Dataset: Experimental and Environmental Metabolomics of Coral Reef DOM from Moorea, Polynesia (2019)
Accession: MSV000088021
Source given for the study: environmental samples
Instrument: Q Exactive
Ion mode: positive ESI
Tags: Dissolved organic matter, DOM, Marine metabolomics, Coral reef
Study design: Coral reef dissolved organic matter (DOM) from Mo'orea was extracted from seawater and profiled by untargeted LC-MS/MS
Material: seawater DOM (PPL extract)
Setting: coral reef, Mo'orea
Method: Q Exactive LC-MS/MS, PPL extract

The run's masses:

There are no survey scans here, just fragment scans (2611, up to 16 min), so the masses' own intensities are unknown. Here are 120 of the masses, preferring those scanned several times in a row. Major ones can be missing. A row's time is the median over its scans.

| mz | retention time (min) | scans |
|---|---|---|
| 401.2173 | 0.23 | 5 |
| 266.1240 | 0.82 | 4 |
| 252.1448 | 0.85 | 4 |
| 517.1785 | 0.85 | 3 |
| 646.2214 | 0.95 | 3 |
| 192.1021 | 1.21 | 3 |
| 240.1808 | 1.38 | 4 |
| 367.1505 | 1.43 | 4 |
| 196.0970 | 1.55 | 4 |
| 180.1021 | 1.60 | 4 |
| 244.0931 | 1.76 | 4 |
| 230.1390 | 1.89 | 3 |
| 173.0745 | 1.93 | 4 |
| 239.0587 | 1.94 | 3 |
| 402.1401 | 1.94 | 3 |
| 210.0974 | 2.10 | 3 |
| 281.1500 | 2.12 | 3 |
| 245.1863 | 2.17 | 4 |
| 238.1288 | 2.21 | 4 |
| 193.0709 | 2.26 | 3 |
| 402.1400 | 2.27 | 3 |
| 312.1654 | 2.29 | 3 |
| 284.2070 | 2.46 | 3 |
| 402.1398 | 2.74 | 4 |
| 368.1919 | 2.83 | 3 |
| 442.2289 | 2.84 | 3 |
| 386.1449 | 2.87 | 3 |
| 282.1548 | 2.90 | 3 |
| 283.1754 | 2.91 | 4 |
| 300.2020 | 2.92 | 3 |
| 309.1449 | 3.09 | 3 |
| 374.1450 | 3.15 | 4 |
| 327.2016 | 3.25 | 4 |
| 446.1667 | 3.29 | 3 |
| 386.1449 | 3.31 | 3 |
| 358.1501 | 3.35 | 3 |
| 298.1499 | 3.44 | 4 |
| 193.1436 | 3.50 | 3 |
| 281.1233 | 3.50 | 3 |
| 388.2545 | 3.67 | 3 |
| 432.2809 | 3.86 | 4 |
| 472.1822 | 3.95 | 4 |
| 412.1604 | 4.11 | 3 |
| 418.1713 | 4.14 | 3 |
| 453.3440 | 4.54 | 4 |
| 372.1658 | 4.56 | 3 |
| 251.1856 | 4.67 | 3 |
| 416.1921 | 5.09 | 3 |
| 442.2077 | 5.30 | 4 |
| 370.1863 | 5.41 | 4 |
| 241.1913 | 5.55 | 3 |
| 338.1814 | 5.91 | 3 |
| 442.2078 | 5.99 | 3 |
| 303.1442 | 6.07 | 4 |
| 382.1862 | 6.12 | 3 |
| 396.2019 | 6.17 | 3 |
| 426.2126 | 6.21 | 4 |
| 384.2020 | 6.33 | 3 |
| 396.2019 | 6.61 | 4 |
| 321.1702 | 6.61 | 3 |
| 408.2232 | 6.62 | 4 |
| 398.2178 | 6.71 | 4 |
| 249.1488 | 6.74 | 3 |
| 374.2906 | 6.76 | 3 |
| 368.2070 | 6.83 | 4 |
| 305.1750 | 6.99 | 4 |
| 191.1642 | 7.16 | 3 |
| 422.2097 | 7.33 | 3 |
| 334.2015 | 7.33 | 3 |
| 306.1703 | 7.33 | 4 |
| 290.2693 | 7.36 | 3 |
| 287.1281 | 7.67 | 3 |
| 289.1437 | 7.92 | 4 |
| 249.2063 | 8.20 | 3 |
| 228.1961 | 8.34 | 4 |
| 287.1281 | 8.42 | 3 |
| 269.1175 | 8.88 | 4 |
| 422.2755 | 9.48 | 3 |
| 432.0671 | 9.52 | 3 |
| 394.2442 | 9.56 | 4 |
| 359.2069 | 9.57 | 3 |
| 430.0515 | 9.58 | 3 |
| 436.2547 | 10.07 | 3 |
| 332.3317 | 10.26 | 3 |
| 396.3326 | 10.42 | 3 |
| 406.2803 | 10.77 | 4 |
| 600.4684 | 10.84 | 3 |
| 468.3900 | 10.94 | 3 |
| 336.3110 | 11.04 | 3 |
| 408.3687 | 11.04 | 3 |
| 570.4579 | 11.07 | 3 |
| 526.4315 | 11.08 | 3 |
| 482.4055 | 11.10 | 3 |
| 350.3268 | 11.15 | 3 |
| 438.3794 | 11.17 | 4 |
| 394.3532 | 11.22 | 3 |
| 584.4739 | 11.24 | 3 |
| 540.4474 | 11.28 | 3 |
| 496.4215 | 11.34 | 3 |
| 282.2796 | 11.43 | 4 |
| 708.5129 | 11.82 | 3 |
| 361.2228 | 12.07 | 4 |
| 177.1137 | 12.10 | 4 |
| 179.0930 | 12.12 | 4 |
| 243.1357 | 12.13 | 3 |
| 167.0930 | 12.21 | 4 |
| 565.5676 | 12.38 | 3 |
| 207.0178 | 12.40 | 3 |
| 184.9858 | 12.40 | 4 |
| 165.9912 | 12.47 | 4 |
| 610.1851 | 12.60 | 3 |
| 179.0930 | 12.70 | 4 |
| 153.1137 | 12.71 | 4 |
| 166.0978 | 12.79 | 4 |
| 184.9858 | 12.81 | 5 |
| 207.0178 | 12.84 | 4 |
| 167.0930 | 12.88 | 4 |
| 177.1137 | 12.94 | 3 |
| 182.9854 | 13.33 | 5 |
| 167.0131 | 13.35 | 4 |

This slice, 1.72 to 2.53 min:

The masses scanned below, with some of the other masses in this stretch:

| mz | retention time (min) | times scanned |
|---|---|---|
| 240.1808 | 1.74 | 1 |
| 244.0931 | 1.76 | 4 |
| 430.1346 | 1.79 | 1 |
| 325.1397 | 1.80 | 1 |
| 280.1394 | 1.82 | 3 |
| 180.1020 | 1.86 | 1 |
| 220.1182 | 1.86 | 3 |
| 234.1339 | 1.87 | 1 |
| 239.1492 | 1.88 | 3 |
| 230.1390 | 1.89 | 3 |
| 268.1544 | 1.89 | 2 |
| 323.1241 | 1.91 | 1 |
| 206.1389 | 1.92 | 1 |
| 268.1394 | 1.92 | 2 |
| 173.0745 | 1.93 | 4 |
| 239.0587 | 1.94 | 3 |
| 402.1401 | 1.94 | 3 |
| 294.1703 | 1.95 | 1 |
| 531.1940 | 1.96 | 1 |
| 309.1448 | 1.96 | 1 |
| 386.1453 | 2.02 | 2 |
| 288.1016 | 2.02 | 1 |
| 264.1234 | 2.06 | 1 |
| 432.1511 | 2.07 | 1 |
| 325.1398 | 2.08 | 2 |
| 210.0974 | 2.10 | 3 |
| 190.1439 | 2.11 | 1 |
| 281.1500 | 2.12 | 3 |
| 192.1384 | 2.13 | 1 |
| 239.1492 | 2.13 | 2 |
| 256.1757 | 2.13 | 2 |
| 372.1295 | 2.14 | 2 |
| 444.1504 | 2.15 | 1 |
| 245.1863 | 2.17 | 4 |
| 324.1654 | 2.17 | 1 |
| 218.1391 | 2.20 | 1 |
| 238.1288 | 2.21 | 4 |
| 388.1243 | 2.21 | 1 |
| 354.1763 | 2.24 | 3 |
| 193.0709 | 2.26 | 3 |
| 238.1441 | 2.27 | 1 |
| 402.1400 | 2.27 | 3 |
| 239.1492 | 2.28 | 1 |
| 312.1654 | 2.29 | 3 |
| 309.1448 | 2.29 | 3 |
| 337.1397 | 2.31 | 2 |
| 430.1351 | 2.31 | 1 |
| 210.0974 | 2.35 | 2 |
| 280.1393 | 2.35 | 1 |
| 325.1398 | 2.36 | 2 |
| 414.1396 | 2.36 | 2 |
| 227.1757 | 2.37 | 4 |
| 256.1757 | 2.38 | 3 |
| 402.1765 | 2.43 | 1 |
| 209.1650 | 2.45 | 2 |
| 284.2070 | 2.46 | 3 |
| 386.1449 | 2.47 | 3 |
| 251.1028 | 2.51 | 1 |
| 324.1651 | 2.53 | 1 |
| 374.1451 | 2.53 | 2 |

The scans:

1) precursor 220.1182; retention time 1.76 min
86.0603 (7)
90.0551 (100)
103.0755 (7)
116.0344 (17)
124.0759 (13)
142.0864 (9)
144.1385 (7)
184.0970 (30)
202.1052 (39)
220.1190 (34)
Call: [M+H]+ of C9H17NO5, probably pantothenic acid, CC(C)(CO)C(O)C(=O)NCCC(=O)O.
Candidates for C9H17NO5 [M+H]+, with the chance of each: pantothenic acid, CC(C)(CO)C(O)C(=O)NCCC(=O)O: 0.82 | none of these: 0.18

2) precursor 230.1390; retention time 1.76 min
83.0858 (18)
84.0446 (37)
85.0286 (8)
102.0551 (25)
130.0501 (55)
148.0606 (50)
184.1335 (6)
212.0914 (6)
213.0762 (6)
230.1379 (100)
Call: [M+H]+ of C11H19NO4, probably 2-(cyclohexylamino)pentanedioic acid, O=C(O)CCC(NC1CCCCC1)C(=O)O. Likely class: Carboxylic acids and derivatives.
Candidates for C11H19NO4 [M+H]+, with the chance of each: 2-(cyclohexylamino)pentanedioic acid, O=C(O)CCC(NC1CCCCC1)C(=O)O: 0.72 | none of these: 0.28

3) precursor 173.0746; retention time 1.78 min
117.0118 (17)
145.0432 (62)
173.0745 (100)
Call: Ion C7H13N2OS+, likely [M+H]+ of C7H12N2OS; structure open.

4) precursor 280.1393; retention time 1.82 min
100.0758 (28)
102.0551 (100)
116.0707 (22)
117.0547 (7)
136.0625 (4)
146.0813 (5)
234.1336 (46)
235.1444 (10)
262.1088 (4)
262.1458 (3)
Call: Best ion formula, uncertain: C11H22NO7+.

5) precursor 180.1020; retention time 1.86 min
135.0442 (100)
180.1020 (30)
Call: Composition C10H14NO2+; not identified further.

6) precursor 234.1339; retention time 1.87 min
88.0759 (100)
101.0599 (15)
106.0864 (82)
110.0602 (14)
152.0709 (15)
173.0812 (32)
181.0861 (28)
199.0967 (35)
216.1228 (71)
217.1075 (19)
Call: Composition C10H20NO5+; not identified further.

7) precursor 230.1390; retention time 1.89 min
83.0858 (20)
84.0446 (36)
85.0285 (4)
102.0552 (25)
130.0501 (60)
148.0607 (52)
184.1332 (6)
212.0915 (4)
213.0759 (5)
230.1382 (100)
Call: [M+H]+ of C11H19NO4, probably 2-(cyclohexylamino)pentanedioic acid, O=C(O)CCC(NC1CCCCC1)C(=O)O. Likely class: Carboxylic acids and derivatives.
Candidates for C11H19NO4 [M+H]+, with the chance of each: 2-(cyclohexylamino)pentanedioic acid, O=C(O)CCC(NC1CCCCC1)C(=O)O: 0.73 | none of these: 0.27

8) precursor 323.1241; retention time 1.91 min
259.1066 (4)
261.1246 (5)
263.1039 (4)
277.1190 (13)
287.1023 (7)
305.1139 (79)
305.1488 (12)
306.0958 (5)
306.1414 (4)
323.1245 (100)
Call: Composition C15H19N2O6+; not identified further.

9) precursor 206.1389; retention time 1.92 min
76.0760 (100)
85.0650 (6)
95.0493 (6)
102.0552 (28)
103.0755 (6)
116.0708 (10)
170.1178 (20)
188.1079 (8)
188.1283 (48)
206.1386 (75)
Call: Level 3: C9H19NO4 | [M+H]+ | Dexpanthenol or isomer | OCC(C)(C)C(O)C(=O)NCCCO. Belongs to Lipids and lipid-like molecules / Fatty Acyls.

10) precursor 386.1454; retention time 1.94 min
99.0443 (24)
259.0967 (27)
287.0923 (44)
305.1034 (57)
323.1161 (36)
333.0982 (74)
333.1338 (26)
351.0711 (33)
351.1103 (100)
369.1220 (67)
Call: Composition C17H24NO9+; not identified further.

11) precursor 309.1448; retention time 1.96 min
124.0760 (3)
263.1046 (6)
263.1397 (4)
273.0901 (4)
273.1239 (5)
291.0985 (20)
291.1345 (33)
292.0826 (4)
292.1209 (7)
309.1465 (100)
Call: Composition C15H21N2O5+; not identified further.

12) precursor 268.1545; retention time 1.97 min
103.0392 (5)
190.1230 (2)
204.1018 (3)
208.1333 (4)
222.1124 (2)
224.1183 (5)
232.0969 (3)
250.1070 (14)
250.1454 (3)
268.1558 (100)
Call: Composition C14H22NO4+; not identified further.

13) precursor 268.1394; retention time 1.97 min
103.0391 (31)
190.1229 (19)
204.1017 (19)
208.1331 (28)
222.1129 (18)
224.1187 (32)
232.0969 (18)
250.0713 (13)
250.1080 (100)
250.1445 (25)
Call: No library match. No formula scored well. Fragments with one fitting formula: 103.0391 C4H7O3+.

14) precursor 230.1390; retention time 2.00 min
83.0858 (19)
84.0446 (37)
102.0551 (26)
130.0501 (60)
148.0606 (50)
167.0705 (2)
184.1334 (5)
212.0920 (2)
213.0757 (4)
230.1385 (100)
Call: C11H19NO4, [M+H]+, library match (level 2). SMILES OC(=O)C(CCC(=O)O)NC1CCCCC1

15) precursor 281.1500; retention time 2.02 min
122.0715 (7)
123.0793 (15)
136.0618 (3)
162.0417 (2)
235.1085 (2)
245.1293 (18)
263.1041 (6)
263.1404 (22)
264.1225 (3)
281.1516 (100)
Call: Composition C14H21N2O4+; not identified further.

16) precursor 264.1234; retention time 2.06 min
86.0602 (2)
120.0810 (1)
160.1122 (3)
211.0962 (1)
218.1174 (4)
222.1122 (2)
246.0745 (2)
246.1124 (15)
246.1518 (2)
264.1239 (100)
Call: Composition C14H18NO4+; not identified further.

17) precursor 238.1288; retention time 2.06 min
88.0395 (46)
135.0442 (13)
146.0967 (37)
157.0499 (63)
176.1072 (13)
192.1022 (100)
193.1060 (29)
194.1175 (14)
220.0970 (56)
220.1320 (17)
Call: Composition C9H20NO6+; not identified further. A better scan would help confirm this.

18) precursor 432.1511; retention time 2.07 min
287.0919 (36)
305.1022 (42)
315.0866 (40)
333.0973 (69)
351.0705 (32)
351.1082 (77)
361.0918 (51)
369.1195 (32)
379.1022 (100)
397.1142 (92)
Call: Ion C18H26NO11+, likely [M+NH4]+ of C18H22O11; structure open.

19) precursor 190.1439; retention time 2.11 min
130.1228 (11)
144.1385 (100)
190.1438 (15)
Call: Ion C9H20NO3+, likely [M+H]+ of C9H19NO3; structure open. Likely class: Carboxylic acids and derivatives.
Candidates for C9H19NO3 [M+H]+, with the chance of each: 2-(6-hydroxyhexylamino)propanoic acid, CC(NCCCCCCO)C(=O)O: 0.13 | 2-(hexylamino)-3-hydroxypropanoic acid, CCCCCCNC(CO)C(=O)O: 0.04 | none of these: 0.83

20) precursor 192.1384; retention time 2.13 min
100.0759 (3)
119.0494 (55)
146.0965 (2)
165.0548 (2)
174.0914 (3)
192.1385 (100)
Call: Composition C12H18NO+; not identified further. Likely class: Benzene and substituted derivatives.

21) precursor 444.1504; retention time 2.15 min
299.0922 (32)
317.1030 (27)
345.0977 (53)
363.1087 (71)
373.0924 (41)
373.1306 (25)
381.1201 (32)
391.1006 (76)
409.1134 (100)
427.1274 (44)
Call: Ion C19H26NO11+, likely [M+NH4]+ of C19H22O11; structure open.

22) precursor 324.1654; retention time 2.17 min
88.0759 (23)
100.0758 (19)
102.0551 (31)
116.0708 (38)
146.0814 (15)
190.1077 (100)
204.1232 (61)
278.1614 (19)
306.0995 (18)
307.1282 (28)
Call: Best ion formula, uncertain: C13H26NO8+.

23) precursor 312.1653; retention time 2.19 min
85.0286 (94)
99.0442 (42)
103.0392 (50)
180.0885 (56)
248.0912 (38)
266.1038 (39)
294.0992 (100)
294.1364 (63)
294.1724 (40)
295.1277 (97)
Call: Best ion formula, uncertain: C12H26NO8+. A better scan would help confirm this.

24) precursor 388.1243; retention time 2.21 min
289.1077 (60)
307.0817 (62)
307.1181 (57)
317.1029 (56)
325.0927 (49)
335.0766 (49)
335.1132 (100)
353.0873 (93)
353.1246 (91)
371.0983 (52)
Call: Composition C16H22NO10+; not identified further.

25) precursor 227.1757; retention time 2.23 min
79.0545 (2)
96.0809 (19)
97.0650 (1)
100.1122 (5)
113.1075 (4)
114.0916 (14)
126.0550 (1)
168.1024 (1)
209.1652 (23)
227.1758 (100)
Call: Composition C12H23N2O2+; not identified further.

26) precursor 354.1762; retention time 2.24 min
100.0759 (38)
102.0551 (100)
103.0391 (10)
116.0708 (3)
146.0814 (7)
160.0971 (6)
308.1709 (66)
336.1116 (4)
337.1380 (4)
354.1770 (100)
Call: Best ion formula, uncertain: C14H28NO9+.

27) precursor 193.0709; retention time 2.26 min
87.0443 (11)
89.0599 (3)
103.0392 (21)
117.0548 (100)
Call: Ion C7H13O6+, likely [M+H]+ of C7H12O6; structure open.

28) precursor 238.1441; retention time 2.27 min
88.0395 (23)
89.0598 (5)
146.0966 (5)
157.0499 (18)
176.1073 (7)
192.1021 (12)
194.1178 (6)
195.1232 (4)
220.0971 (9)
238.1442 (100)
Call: Ion C13H20NO3+, likely [M+H]+ of C13H19NO3; structure open.

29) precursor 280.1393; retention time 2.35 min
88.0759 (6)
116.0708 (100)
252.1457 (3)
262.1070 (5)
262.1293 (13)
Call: Best ion formula, uncertain: C11H22NO7+.

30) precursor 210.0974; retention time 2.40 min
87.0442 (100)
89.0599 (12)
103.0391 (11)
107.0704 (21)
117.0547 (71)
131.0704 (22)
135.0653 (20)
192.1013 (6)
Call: Ion C7H16NO6+, likely [M+NH4]+ of C7H12O6; structure open.

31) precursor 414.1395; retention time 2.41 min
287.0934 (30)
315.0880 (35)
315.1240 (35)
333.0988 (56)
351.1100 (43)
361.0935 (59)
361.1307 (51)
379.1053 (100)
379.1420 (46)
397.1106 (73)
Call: Composition C18H24NO10+; not identified further.

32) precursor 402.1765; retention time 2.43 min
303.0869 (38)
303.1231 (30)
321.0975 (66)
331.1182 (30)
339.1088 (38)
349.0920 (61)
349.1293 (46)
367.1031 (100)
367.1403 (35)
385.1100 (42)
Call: Ion C18H28NO9+, likely [M+NH4]+ of C18H24O9; structure open.

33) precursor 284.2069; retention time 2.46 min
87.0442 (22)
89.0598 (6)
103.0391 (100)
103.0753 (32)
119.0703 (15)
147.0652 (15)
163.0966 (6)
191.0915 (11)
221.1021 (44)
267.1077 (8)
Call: Best ion formula, uncertain: C12H30NO6+.

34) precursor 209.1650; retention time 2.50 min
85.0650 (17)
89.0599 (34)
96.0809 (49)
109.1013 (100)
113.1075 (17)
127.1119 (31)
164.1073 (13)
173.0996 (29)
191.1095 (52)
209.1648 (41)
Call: Best ion formula, uncertain: C12H21N2O+. A better scan would help confirm this.

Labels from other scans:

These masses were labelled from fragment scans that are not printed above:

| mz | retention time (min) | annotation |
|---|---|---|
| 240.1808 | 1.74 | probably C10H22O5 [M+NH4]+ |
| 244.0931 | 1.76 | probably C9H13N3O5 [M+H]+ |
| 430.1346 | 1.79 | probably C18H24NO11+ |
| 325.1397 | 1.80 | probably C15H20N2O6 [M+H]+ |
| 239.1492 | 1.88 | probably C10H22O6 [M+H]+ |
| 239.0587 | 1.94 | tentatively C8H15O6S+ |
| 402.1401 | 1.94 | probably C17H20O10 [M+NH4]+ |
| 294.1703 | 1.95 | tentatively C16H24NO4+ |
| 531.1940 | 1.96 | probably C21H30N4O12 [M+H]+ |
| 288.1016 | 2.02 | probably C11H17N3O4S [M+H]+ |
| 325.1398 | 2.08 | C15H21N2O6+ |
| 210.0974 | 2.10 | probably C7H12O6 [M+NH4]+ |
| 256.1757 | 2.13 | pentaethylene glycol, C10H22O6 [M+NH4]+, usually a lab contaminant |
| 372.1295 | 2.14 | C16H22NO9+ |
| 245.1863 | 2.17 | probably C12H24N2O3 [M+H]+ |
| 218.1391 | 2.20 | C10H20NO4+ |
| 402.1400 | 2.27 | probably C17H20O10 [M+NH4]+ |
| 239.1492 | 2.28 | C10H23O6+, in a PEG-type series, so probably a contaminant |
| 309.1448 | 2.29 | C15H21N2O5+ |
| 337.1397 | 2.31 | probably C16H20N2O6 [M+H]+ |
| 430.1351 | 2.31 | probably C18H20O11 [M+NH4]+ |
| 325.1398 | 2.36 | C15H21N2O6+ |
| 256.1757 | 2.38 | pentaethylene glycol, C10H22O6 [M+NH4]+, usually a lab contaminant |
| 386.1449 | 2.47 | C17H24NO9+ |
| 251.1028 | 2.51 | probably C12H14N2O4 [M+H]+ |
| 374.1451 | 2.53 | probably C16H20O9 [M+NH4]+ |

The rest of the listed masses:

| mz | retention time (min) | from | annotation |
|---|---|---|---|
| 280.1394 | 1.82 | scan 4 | tentatively C11H22NO7+, in a PEG-type series, so probably a contaminant |
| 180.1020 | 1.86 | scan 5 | C10H14NO2+ |
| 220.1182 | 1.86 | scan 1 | likely pantothenic acid, C9H17NO5 [M+H]+ |
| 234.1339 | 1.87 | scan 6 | C10H20NO5+ |
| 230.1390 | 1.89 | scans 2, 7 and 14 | likely 2-(cyclohexylamino)pentanedioic acid, C11H19NO4 [M+H]+ |
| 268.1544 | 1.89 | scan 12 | probably C14H22NO4+ |
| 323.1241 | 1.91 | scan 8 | C15H19N2O6+ |
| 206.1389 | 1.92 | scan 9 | tentatively Dexpanthenol or an isomer, C9H19NO4 [M+H]+ |
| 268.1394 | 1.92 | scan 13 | unassigned |
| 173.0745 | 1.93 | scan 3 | probably C7H12N2OS [M+H]+ |
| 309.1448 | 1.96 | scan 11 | C15H21N2O5+ |
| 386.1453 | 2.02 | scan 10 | C17H24NO9+ |
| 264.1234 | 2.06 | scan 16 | C14H18NO4+ |
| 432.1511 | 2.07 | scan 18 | probably C18H22O11 [M+NH4]+ |
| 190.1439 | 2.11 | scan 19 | probably C9H19NO3 [M+H]+ |
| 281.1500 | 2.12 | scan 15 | C14H21N2O4+ |
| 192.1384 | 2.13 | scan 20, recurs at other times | C12H18NO+ (perhaps background, or a peak's tail) |
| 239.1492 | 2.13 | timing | probably [M+H]+ of the molecule that gives 256.1757 (pentaethylene glycol), usually a lab contaminant |
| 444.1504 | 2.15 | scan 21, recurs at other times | probably C19H22O11 [M+NH4]+ (perhaps background, or a peak's tail) |
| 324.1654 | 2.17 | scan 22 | tentatively C13H26NO8+, in a PEG-type series, so probably a contaminant |
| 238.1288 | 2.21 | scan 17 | probably C9H20NO6+ |
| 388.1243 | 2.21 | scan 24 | C16H22NO10+ |
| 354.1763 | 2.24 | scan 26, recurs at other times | tentatively C14H28NO9+ (perhaps background, or a peak's tail) |
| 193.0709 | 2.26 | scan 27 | probably C7H12O6 [M+H]+ |
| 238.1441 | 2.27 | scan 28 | probably C13H19NO3 [M+H]+ |
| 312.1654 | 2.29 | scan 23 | tentatively C12H26NO8+ |
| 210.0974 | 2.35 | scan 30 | probably C7H12O6 [M+NH4]+ |
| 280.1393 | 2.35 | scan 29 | tentatively C11H22NO7+, in a PEG-type series, so probably a contaminant |
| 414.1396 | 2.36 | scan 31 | probably C18H24NO10+ |
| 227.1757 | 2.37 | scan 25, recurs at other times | C12H23N2O2+ (perhaps background, or a peak's tail) |
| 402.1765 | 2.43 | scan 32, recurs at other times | probably C18H24O9 [M+NH4]+ (perhaps background, or a peak's tail) |
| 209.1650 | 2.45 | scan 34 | tentatively C12H21N2O+ |
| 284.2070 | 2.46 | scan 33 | tentatively C12H30NO6+ |
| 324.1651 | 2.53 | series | probably an ethoxylated polymer, one of a series with steps of C2H4O |

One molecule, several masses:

- At 2.13 min, 2 masses probably come from one molecule, pentaethylene glycol (C10H22O6), usually a lab contaminant: 256.1757 [M+NH4]+ and 239.1492 [M+H]+.